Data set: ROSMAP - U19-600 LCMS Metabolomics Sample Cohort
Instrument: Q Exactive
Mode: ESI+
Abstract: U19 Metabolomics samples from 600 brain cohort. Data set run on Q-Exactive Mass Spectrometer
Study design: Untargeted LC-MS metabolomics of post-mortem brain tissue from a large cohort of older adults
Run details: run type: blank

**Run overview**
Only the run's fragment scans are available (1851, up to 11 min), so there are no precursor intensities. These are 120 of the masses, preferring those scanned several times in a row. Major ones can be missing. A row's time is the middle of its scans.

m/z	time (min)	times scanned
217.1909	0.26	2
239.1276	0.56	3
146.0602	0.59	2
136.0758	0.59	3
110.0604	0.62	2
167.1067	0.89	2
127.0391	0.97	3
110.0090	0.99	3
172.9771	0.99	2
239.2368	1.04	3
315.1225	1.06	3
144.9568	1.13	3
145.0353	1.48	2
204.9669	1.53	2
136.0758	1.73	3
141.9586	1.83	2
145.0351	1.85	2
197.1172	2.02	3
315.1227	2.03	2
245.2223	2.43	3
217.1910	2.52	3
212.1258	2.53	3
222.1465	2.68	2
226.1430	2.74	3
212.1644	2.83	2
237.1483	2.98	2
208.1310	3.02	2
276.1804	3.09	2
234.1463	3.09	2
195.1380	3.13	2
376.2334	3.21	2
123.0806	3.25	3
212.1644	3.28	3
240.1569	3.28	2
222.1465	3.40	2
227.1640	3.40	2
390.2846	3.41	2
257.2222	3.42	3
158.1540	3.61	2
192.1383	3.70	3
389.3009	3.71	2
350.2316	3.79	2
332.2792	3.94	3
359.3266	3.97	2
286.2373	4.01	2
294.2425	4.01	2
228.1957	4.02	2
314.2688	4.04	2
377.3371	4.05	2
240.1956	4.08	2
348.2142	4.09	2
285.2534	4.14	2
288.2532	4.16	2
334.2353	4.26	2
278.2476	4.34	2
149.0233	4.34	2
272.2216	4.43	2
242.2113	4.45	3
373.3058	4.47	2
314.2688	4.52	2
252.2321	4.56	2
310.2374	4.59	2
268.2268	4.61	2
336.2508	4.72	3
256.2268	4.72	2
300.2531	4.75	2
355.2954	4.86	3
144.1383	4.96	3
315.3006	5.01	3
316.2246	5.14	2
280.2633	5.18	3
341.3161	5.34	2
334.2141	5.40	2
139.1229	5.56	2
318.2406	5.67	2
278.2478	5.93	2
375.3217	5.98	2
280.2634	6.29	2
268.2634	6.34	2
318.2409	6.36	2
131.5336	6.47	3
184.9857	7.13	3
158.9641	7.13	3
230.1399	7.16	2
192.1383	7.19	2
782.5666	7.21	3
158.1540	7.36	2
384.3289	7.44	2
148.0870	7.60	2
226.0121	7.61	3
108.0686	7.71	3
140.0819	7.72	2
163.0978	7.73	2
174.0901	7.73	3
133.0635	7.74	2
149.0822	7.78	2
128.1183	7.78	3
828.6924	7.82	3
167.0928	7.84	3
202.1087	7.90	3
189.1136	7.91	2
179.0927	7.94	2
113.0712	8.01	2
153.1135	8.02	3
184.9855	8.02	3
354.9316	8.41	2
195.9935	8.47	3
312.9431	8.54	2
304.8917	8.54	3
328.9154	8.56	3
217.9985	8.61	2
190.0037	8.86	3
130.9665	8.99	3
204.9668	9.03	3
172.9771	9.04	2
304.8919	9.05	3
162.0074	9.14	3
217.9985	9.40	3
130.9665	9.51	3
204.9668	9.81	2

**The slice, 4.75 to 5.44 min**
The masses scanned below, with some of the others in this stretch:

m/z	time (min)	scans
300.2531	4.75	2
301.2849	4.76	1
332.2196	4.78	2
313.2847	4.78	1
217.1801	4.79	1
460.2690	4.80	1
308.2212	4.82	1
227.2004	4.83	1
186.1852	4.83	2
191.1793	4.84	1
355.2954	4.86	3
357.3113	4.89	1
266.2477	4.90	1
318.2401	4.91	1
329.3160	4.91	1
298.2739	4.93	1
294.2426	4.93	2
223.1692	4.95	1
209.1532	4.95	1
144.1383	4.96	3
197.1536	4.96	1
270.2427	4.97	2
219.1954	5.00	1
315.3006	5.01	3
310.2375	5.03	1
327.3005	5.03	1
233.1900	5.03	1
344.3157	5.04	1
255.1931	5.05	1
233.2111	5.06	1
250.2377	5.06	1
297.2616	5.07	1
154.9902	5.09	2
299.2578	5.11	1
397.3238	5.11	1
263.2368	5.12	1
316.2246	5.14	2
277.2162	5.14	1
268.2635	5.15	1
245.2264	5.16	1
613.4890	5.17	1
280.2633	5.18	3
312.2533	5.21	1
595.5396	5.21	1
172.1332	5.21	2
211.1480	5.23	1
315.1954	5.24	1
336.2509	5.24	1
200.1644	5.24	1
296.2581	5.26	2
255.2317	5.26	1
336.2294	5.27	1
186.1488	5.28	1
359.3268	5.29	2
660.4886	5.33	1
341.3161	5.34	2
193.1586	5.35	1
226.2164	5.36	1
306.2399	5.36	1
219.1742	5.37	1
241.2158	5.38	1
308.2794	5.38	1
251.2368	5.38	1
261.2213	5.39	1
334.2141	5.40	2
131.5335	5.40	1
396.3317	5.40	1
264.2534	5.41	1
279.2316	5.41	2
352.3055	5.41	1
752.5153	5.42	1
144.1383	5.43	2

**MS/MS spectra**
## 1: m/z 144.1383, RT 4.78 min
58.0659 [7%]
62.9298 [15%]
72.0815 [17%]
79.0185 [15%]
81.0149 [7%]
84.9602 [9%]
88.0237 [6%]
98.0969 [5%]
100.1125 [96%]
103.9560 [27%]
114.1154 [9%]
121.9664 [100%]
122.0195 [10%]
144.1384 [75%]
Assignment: Ion C8H18NO+, likely [M+H]+ of C8H17NO; structure open.

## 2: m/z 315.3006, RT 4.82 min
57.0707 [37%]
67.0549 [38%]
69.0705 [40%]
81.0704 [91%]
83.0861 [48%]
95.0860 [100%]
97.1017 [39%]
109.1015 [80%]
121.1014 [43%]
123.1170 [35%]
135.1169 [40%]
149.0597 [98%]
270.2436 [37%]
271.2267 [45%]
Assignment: Best ion formula, uncertain: C18H39N2O2+. Another ion of the same compound would help confirm this. Confidence 0.61.
Assigned peaks:
- 57.0707 C4H9+
- 67.0549 C5H7+
- 69.0705 C5H9+
- 81.0704 C6H9+
- 83.0861 C6H11+
- 95.0860 C7H11+
- 97.1017 C7H13+
- 109.1015 C8H13+
- 123.1170 C9H15+
- 135.1169 C10H15+
- 270.2436 C16H32NO2+ (C2H7N lost)

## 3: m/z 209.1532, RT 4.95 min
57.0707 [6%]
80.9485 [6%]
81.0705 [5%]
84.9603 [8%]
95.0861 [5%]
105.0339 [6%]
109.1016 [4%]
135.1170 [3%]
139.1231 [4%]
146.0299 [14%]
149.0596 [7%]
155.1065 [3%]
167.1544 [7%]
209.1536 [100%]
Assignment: Best ion formula, uncertain: C13H21O2+. Confidence 0.60.
Assigned peaks:
- 57.0707 C4H9+
- 81.0705 C6H9+
- 95.0861 C7H11+
- 105.0339 C7H5O+
- 109.1016 C8H13+
- 135.1170 C10H15+ (C3H6O2 lost)
- 155.1065 C9H15O2+ (C4H6 lost)
- 209.1536 C13H21O2+ (precursor)

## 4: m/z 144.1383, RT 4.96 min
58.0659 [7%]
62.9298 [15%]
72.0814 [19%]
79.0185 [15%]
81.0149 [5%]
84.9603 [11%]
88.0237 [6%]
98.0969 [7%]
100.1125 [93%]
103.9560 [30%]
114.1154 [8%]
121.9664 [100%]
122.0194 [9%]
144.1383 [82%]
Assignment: Ion C8H18NO+, likely [M+H]+ of C8H17NO; structure open.

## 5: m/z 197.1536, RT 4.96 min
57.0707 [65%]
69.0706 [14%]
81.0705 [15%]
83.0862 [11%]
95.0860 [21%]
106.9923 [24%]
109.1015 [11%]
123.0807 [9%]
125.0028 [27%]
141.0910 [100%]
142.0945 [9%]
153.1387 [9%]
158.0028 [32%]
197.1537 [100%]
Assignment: Ion C12H21O2+, likely [M+H]+ of C12H20O2; structure open. Confidence 0.94.
Assigned peaks:
- 57.0707 C4H9+
- 69.0706 C5H9+
- 81.0705 C6H9+
- 83.0862 C6H11+
- 95.0860 C7H11+
- 109.1015 C8H13+ (C4H8O2 lost)
- 123.0807 C8H11O+ (C4H10O lost)
- 141.0910 C8H13O2+ (C4H8 lost)
- 197.1537 C12H21O2+ (precursor)

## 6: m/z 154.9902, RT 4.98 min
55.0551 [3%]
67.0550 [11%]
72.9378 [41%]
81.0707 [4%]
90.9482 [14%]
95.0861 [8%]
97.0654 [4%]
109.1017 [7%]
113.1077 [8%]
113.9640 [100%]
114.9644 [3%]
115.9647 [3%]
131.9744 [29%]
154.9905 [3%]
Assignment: Reads as inorganic or metal-containing ion. Confidence 0.80.

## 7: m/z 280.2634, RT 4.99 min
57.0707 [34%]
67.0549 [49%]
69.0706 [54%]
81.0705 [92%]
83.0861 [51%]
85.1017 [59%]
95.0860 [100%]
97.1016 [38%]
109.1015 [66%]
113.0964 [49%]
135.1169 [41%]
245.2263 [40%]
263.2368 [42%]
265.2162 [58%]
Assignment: Ion formula C18H34NO+; adduct and structure open. Confidence 0.98.
Assigned peaks:
- 57.0707 C4H9+
- 67.0549 C5H7+
- 69.0706 C5H9+
- 81.0705 C6H9+
- 83.0861 C6H11+
- 85.1017 C6H13+
- 95.0860 C7H11+
- 97.1016 C7H13+
- 109.1015 C8H13+
- 113.0964 C7H13O+
- 135.1169 C10H15+
- 245.2263 C18H29+ (H2O + NH3 lost)
- 263.2368 C18H31O+ (NH3 lost)

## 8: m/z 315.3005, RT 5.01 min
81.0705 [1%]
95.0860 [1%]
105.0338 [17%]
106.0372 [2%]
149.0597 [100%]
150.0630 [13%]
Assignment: Best ion formula, uncertain: C18H39N2O2+. Another ion of the same compound would help confirm this.

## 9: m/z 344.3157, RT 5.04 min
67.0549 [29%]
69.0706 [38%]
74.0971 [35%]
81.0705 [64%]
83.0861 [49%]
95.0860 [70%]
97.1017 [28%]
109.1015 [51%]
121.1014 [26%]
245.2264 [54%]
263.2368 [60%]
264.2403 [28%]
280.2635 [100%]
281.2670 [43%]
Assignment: Ion formula C20H42NO3+; adduct and structure open. Confidence 0.99.
Assigned peaks:
- 67.0549 C5H7+
- 69.0706 C5H9+
- 74.0971 C4H12N+
- 81.0705 C6H9+
- 83.0861 C6H11+
- 95.0860 C7H11+
- 97.1017 C7H13+
- 109.1015 C8H13+
- 245.2264 C18H29+
- 263.2368 C18H31O+
- 280.2635 C18H34NO+

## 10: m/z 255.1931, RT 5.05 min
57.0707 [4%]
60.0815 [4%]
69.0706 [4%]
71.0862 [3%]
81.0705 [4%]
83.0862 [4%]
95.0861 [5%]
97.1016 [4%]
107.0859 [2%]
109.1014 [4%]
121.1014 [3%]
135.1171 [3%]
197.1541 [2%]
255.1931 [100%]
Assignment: Ion C13H28NaO3+, likely [M+Na]+ of C13H28O3; structure open. Confidence 0.93. Likely class: Organooxygen compounds. Another ion of the same compound would help confirm this.
Assigned peaks:
- 57.0707 C4H9+
- 69.0706 C5H9+
- 71.0862 C5H11+
- 81.0705 C6H9+
- 83.0862 C6H11+
- 95.0861 C7H11+
- 97.1016 C7H13+
- 107.0859 C8H11+
- 109.1014 C8H13+
- 135.1171 C10H15+
- 255.1931 C13H28NaO3+ (precursor)

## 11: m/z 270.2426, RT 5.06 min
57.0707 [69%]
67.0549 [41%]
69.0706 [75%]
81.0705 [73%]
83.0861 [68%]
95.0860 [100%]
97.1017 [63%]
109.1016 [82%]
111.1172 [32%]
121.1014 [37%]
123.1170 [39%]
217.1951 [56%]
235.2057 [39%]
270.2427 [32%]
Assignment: Ion formula C16H32NO2+; adduct and structure open. Confidence 1.00.
Assigned peaks:
- 57.0707 C4H9+
- 67.0549 C5H7+
- 69.0706 C5H9+
- 81.0705 C6H9+
- 83.0861 C6H11+
- 95.0860 C7H11+
- 97.1017 C7H13+
- 109.1016 C8H13+
- 111.1172 C8H15+
- 123.1170 C9H15+
- 217.1951 C16H25+ (2 H2O + NH3 lost)
- 235.2057 C16H27O+ (H2O + NH3 lost)
- 270.2427 C16H32NO2+ (precursor)

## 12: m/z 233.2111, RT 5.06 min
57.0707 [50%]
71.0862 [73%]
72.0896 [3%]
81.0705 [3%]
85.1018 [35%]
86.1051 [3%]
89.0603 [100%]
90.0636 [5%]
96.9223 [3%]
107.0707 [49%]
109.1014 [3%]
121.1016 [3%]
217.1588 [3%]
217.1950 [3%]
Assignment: Elutes with scan 10, and together they fit one molecule, C13H28O3, as [M+Na]+ there and [M+H]+ here. [M+H]+ of C13H28O3; best candidate, uncertain: 2-(2-nonoxyethoxy)ethanol, CCCCCCCCCOCCOCCO. Confidence 0.57. Likely class: Organooxygen compounds.
Assigned peaks:
- 57.0707 C4H9+
- 71.0862 C5H11+
- 85.1018 C6H13+
- 107.0707 C4H11O3+
Possible structures for C13H28O3 [M+H]+ (probability):
- 2-(2-nonoxyethoxy)ethanol, CCCCCCCCCOCCOCCO 0.57
- 2-[2-(7-methyloctoxy)ethoxy]ethanol, CC(C)CCCCCCOCCOCCO 0.04
- not listed 0.39

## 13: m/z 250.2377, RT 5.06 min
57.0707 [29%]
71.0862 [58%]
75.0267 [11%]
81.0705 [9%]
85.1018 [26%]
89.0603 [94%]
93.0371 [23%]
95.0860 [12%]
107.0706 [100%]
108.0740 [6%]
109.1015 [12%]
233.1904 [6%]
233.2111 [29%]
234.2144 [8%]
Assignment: Appears at about the same time as scan 12, and together they fit one molecule, C13H28O3, as [M+H]+ there and [M+NH4]+ here. The ion is then C13H32NO3+.
Assigned peaks:
- 57.0707 C4H9+
- 71.0862 C5H11+
- 81.0705 C6H9+
- 85.1018 C6H13+
- 95.0860 C7H11+
- 107.0706 C4H11O3+
- 109.1015 C8H13+
- 233.2111 C13H29O3+ (NH3 lost)
Possible structures for C13H28O3 [M+NH4]+ (probability):
- 2-(2-nonoxyethoxy)ethanol, CCCCCCCCCOCCOCCO 0.41
- 2-[2-(7-methyloctoxy)ethoxy]ethanol, CC(C)CCCCCCOCCOCCO 0.09
- 2-[2-(6-methyloctoxy)ethoxy]ethanol, CCC(C)CCCCCOCCOCCO 0.04
- not listed 0.46

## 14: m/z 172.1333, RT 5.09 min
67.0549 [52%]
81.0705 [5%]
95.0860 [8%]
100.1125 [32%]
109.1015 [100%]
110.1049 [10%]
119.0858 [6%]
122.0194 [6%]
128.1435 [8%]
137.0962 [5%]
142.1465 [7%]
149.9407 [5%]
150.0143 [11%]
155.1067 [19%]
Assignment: Ion formula C9H18NO2+; adduct and structure open. Confidence 1.00.
Assigned peaks:
- 67.0549 C5H7+
- 81.0705 C6H9+ (C3H9NO2 lost)
- 95.0860 C7H11+ (C2H7NO2 lost)
- 109.1015 C8H13+ (CH5NO2 lost)
- 119.0858 C9H11+ (2 H2O + NH3 lost)
- 137.0962 C9H13O+ (H2O + NH3 lost)
- 155.1067 C9H15O2+ (NH3 lost)

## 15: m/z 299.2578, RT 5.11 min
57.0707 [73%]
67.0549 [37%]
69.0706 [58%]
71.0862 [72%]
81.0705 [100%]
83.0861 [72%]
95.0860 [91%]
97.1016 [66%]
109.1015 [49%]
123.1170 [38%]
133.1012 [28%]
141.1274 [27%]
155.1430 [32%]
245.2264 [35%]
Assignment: Ion C18H35O3+, likely [M+H]+ of C18H34O3; structure open. Confidence 0.84. Likely class: Fatty Acyls.
Assigned peaks:
- 57.0707 C4H9+
- 67.0549 C5H7+
- 69.0706 C5H9+
- 71.0862 C5H11+
- 81.0705 C6H9+
- 83.0861 C6H11+
- 95.0860 C7H11+
- 97.1016 C7H13+
- 109.1015 C8H13+
- 123.1170 C9H15+
- 133.1012 C10H13+
- 141.1274 C9H17O+
- 155.1430 C10H19O+
- 245.2264 C18H29+ (3 H2O lost)
Possible structures for C18H34O3 [M+H]+ (probability):
- 9-Oxooctadecanoic acid, CCCCCCCCCC(=O)CCCCCCCC(=O)O 0.46
- 10-Oxooctadecanoic acid, CCCCCCCCC(=O)CCCCCCCCC(=O)O 0.05
- FA 18:1+1O, CCCCCCCCC1OC1CCCCCCCC(=O)O 0.04
- not listed 0.45

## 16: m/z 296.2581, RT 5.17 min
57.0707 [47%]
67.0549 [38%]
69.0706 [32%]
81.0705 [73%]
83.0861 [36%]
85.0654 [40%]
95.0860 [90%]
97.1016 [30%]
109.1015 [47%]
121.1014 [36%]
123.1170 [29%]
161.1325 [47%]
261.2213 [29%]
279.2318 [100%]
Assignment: Ion formula C18H34NO2+; adduct and structure open. Confidence 0.99.
Assigned peaks:
- 57.0707 C4H9+
- 67.0549 C5H7+
- 69.0706 C5H9+
- 81.0705 C6H9+
- 83.0861 C6H11+
- 85.0654 C5H9O+
- 95.0860 C7H11+
- 97.1016 C7H13+
- 109.1015 C8H13+
- 123.1170 C9H15+
- 161.1325 C12H17+
- 261.2213 C18H29O+ (H2O + NH3 lost)
- 279.2318 C18H31O2+ (NH3 lost)

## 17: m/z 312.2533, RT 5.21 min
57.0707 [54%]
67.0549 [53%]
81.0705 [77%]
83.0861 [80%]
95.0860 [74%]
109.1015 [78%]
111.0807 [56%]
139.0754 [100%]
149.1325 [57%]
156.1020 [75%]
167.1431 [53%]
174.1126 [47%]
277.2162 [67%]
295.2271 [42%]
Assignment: Ion formula C18H34NO3+; adduct and structure open. Confidence 1.00.
Assigned peaks:
- 57.0707 C4H9+
- 67.0549 C5H7+
- 81.0705 C6H9+
- 83.0861 C6H11+
- 95.0860 C7H11+
- 109.1015 C8H13+
- 111.0807 C7H11O+
- 139.0754 C8H11O2+
- 149.1325 C11H17+
- 156.1020 C8H14NO2+
- 167.1431 C11H19O+
- 174.1126 C8H16NO3+
- 277.2162 C18H29O2+ (H2O + NH3 lost)
- 295.2271 C18H31O3+ (NH3 lost)

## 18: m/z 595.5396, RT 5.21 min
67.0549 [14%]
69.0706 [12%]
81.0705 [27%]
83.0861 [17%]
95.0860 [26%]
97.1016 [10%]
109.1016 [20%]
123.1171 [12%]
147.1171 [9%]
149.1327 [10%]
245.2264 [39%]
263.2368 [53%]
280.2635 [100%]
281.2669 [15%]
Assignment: Best ion formula, uncertain: C36H71N2O4+. Confidence 0.65.
Assigned peaks:
- 67.0549 C5H7+
- 69.0706 C5H9+
- 81.0705 C6H9+
- 83.0861 C6H11+
- 95.0860 C7H11+
- 97.1016 C7H13+
- 109.1016 C8H13+
- 123.1171 C9H15+
- 147.1171 C11H15+
- 149.1327 C11H17+
- 245.2264 C18H29+
- 263.2368 C18H31O+
- 280.2635 C18H34NO+

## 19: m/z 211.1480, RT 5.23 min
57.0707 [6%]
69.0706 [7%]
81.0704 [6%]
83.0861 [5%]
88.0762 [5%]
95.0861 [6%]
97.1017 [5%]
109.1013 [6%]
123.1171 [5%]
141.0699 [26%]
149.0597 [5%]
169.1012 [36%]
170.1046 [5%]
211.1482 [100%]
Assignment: Ion formula C16H19+; adduct and structure open. Confidence 0.96.
Assigned peaks:
- 57.0707 C4H9+
- 69.0706 C5H9+
- 81.0704 C6H9+
- 83.0861 C6H11+
- 95.0861 C7H11+
- 97.1017 C7H13+
- 109.1013 C8H13+
- 123.1171 C9H15+ (C7H4 lost)
- 141.0699 C11H9+ (C5H10 lost)
- 169.1012 C13H13+ (C3H6 lost)
- 211.1482 C16H19+ (precursor)

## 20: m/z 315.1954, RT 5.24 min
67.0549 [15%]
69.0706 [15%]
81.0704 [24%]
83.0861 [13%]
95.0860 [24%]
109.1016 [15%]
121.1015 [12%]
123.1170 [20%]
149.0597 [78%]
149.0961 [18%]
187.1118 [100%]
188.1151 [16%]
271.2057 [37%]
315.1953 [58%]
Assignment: Ion formula C20H27O3+; adduct and structure open. Confidence 1.00.
Assigned peaks:
- 67.0549 C5H7+
- 69.0706 C5H9+
- 81.0704 C6H9+
- 83.0861 C6H11+
- 95.0860 C7H11+
- 109.1016 C8H13+
- 123.1170 C9H15+
- 149.0597 C9H9O2+
- 149.0961 C10H13O+
- 187.1118 C13H15O+
- 271.2057 C19H27O+ (CO2 lost)
- 315.1953 C20H27O3+ (precursor)

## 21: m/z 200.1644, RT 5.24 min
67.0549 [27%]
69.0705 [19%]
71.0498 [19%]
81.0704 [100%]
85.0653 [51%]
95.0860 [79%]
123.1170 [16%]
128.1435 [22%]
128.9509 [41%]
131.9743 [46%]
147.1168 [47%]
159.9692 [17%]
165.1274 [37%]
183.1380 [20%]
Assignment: Ion formula C11H22NO2+; adduct and structure open. Confidence 0.96.
Assigned peaks:
- 67.0549 C5H7+
- 69.0705 C5H9+
- 71.0498 C4H7O+
- 81.0704 C6H9+
- 85.0653 C5H9O+
- 95.0860 C7H11+
- 123.1170 C9H15+ (C2H7NO2 lost)
- 147.1168 C11H15+ (2 H2O + NH3 lost)
- 165.1274 C11H17O+ (H2O + NH3 lost)
- 183.1380 C11H19O2+ (NH3 lost)

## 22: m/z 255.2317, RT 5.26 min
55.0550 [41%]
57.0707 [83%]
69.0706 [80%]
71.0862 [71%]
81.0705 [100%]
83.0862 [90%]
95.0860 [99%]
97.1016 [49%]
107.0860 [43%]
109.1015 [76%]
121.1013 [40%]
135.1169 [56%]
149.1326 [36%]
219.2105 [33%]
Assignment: Ion formula C16H31O2+; adduct and structure open. Confidence 1.00. Likely class: Fatty Acyls.
Assigned peaks:
- 55.0550 C4H7+
- 57.0707 C4H9+
- 69.0706 C5H9+
- 71.0862 C5H11+
- 81.0705 C6H9+
- 83.0862 C6H11+
- 95.0860 C7H11+
- 97.1016 C7H13+
- 107.0860 C8H11+
- 109.1015 C8H13+
- 135.1169 C10H15+
- 219.2105 C16H27+ (2 H2O lost)

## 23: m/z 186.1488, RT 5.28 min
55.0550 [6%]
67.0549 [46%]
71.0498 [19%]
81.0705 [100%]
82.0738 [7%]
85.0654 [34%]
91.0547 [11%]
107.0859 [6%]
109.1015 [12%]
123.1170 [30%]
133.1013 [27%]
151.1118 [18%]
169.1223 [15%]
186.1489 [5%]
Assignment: Ion formula C10H20NO2+; adduct and structure open. Confidence 1.00.
Assigned peaks:
- 55.0550 C4H7+
- 67.0549 C5H7+
- 71.0498 C4H7O+
- 81.0705 C6H9+
- 85.0654 C5H9O+
- 91.0547 C7H7+
- 107.0859 C8H11+
- 109.1015 C8H13+ (C2H7NO2 lost)
- 123.1170 C9H15+ (CH5NO2 lost)
- 133.1013 C10H13+ (2 H2O + NH3 lost)
- 151.1118 C10H15O+ (H2O + NH3 lost)
- 169.1223 C10H17O2+ (NH3 lost)
- 186.1489 C10H20NO2+ (precursor)

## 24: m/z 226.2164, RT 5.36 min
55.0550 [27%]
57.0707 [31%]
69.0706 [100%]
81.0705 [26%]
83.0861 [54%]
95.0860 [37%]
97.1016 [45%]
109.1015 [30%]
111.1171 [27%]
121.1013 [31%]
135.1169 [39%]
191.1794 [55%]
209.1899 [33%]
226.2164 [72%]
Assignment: Ion formula C14H28NO+; adduct and structure open. Confidence 1.00. Likely class: Fatty Acyls.
Assigned peaks:
- 55.0550 C4H7+
- 57.0707 C4H9+
- 69.0706 C5H9+
- 81.0705 C6H9+
- 83.0861 C6H11+
- 95.0860 C7H11+
- 97.1016 C7H13+
- 109.1015 C8H13+
- 111.1171 C8H15+
- 191.1794 C14H23+ (H2O + NH3 lost)
- 209.1899 C14H25O+ (NH3 lost)
- 226.2164 C14H28NO+ (precursor)

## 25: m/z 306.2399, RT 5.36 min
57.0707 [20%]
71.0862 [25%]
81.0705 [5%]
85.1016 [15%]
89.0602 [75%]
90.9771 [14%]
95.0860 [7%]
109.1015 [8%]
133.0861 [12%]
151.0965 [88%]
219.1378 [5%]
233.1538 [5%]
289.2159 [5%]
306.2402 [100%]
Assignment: Ion formula C17H33NNaO2+; adduct and structure open. Another ion of the same compound would help confirm this. Confidence 0.96.
Assigned peaks:
- 57.0707 C4H9+
- 71.0862 C5H11+
- 81.0705 C6H9+
- 85.1016 C6H13+
- 95.0860 C7H11+
- 109.1015 C8H13+
- 306.2402 C17H33NNaO2+ (precursor)

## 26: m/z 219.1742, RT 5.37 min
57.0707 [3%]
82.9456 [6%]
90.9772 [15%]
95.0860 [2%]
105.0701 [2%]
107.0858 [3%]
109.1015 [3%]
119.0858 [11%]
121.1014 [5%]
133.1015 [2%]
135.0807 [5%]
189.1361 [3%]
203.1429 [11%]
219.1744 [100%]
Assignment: Ion formula C15H23O+; adduct and structure open. Confidence 0.92.
Assigned peaks:
- 57.0707 C4H9+
- 95.0860 C7H11+
- 105.0701 C8H9+
- 107.0858 C8H11+
- 109.1015 C8H13+
- 119.0858 C9H11+
- 133.1015 C10H13+ (C5H10O lost)
- 135.0807 C9H11O+ (C6H12 lost)
- 203.1429 C14H19O+ (CH4 lost)
- 219.1744 C15H23O+ (precursor)

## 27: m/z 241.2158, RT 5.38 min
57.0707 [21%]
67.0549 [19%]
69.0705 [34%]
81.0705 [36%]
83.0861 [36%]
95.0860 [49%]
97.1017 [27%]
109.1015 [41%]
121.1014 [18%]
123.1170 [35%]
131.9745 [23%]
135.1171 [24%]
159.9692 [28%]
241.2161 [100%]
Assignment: Ion formula C15H29O2+; adduct and structure open. Confidence 0.99.
Assigned peaks:
- 57.0707 C4H9+
- 67.0549 C5H7+
- 69.0705 C5H9+
- 81.0705 C6H9+
- 83.0861 C6H11+
- 95.0860 C7H11+
- 97.1017 C7H13+
- 109.1015 C8H13+
- 123.1170 C9H15+
- 241.2161 C15H29O2+ (precursor)

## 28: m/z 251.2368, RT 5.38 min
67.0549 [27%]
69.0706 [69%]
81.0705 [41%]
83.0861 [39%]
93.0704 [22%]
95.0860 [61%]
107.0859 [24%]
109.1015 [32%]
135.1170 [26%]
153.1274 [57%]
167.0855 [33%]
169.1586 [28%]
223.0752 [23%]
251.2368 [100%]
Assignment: Ion C17H31O+, likely [M+H]+ of C17H30O; structure open. Confidence 0.81. Likely class: Organooxygen compounds.
Assigned peaks:
- 67.0549 C5H7+
- 69.0706 C5H9+
- 81.0705 C6H9+
- 83.0861 C6H11+
- 93.0704 C7H9+
- 95.0860 C7H11+
- 107.0859 C8H11+
- 109.1015 C8H13+
- 135.1170 C10H15+
- 153.1274 C10H17O+ (C7H14 lost)
- 169.1586 C11H21O+ (C6H10 lost)
- 251.2368 C17H31O+ (precursor)
Possible structures for C17H30O [M+H]+ (probability):
- CCCCCCCCC(=O)C=CC1CCCCC1 (in silico) 0.11
- not listed 0.89

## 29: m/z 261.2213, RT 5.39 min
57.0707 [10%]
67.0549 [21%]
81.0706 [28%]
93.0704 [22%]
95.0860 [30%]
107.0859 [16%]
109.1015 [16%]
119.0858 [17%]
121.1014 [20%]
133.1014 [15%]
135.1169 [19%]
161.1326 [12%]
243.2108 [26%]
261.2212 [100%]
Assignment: Ion formula C18H29O+; adduct and structure open. Confidence 1.00. Likely class: Fatty Acyls.
Assigned peaks:
- 57.0707 C4H9+
- 67.0549 C5H7+
- 81.0706 C6H9+
- 93.0704 C7H9+
- 95.0860 C7H11+
- 107.0859 C8H11+
- 109.1015 C8H13+
- 119.0858 C9H11+
- 133.1014 C10H13+
- 135.1169 C10H15+
- 161.1326 C12H17+
- 243.2108 C18H27+ (H2O lost)
- 261.2212 C18H29O+ (precursor)

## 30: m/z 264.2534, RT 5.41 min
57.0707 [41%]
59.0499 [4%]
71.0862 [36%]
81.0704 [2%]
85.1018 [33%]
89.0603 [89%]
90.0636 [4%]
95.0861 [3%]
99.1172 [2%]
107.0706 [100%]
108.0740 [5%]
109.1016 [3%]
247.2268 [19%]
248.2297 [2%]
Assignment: Ion C14H34NO3+, likely [M+NH4]+ of C14H30O3; structure open. Confidence 0.98.
Assigned peaks:
- 57.0707 C4H9+
- 71.0862 C5H11+
- 85.1018 C6H13+
- 107.0706 C4H11O3+
- 247.2268 C14H31O3+ (NH3 lost)
Possible structures for C14H30O3 [M+NH4]+ (probability):
- 2-(2-decoxyethoxy)ethanol, CCCCCCCCCCOCCOCCO 0.24
- 2-[2-(8-methylnonoxy)ethoxy]ethanol, CC(C)CCCCCCCOCCOCCO 0.08
- 2-[2-(7-methylnonoxy)ethoxy]ethanol, CCC(C)CCCCCCOCCOCCO 0.04
- not listed 0.64

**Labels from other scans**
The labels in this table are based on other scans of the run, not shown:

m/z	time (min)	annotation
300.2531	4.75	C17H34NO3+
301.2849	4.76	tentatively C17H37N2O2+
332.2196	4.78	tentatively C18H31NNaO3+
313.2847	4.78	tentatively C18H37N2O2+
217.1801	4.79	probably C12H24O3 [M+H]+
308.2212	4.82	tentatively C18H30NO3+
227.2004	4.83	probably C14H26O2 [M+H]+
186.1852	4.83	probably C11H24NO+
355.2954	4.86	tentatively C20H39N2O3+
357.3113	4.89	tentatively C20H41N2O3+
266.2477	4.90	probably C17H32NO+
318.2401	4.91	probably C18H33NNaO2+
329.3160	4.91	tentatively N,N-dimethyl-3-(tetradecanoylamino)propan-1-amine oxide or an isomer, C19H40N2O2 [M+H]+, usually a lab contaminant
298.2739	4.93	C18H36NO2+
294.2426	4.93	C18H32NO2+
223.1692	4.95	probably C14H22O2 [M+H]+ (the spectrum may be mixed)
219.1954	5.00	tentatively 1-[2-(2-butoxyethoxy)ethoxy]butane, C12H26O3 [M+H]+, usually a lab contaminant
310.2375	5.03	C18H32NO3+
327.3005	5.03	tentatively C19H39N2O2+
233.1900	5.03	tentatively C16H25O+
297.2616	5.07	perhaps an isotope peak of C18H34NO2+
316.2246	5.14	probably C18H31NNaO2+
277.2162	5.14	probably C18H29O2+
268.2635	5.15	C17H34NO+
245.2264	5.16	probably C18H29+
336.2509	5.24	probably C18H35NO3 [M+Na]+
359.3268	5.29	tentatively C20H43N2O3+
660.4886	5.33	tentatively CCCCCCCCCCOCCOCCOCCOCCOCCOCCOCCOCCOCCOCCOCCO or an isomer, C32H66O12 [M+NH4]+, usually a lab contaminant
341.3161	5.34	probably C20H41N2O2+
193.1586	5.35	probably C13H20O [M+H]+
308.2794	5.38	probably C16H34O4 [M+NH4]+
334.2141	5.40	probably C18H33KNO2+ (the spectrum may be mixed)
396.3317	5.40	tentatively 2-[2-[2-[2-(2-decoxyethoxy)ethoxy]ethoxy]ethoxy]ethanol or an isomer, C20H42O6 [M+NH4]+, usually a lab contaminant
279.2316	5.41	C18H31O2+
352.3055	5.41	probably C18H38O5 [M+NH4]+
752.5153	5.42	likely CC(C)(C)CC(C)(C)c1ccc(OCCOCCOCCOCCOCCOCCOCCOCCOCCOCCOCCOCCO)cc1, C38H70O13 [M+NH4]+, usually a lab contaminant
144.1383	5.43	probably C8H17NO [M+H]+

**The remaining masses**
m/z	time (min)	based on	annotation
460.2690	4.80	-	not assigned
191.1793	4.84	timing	probably [M+H-2H2O]+ of the molecule that gives 227.2004 (C14H26O2)
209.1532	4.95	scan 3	tentatively C13H21O2+
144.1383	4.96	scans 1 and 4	probably C8H17NO [M+H]+
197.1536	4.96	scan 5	probably C12H20O2 [M+H]+
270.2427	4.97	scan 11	C16H32NO2+
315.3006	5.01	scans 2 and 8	tentatively C18H39N2O2+
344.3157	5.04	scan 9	C20H42NO3+
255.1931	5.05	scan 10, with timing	probably [M+Na]+ of the molecule that gives 233.2111 (tentatively 2-(2-nonoxyethoxy)ethanol), usually a lab contaminant
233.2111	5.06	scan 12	tentatively 2-(2-nonoxyethoxy)ethanol, C13H28O3 [M+H]+, usually a lab contaminant
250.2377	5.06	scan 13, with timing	probably [M+NH4]+ of the molecule that gives 233.2111 (tentatively 2-(2-nonoxyethoxy)ethanol), usually a lab contaminant
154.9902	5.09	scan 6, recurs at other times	probably an inorganic or metal-containing ion (perhaps background, or a peak's tail)
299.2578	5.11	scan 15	probably C18H34O3 [M+H]+
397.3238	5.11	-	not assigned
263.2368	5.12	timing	probably [M+H-2H2O]+ of the molecule that gives 299.2578 (C18H34O3)
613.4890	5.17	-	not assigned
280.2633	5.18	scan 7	C18H34NO+
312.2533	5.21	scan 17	C18H34NO3+
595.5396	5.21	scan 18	tentatively C36H71N2O4+
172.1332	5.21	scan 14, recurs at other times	C9H18NO2+ (perhaps background, or a peak's tail)
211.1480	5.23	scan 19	C16H19+
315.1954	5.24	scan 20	C20H27O3+
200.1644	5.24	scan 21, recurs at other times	C11H22NO2+ (perhaps background, or a peak's tail)
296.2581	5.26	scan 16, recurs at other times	C18H34NO2+ (perhaps background, or a peak's tail)
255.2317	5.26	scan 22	C16H31O2+
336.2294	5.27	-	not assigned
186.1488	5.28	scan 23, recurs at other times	C10H20NO2+ (perhaps background, or a peak's tail)
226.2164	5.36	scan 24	C14H28NO+
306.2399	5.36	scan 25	probably C17H33NNaO2+
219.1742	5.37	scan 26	C15H23O+
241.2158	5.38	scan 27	C15H29O2+
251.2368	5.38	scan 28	probably C17H30O [M+H]+
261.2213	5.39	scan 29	C18H29O+
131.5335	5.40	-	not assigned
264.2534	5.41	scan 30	probably C14H30O3 [M+NH4]+

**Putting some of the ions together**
- At 4.83 min, 2 masses probably come from one molecule, C14H26O2: 227.2004 [M+H]+ and 191.1793 [M+H-2H2O]+.
- At 5.06 min, 3 masses probably come from one molecule, tentatively 2-(2-nonoxyethoxy)ethanol (C13H28O3), usually a lab contaminant: 233.2111 [M+H]+, 255.1931 [M+Na]+ and 250.2377 [M+NH4]+.
- At 5.11 min, 2 masses probably come from one molecule, C18H34O3: 299.2578 [M+H]+ and 263.2368 [M+H-2H2O]+.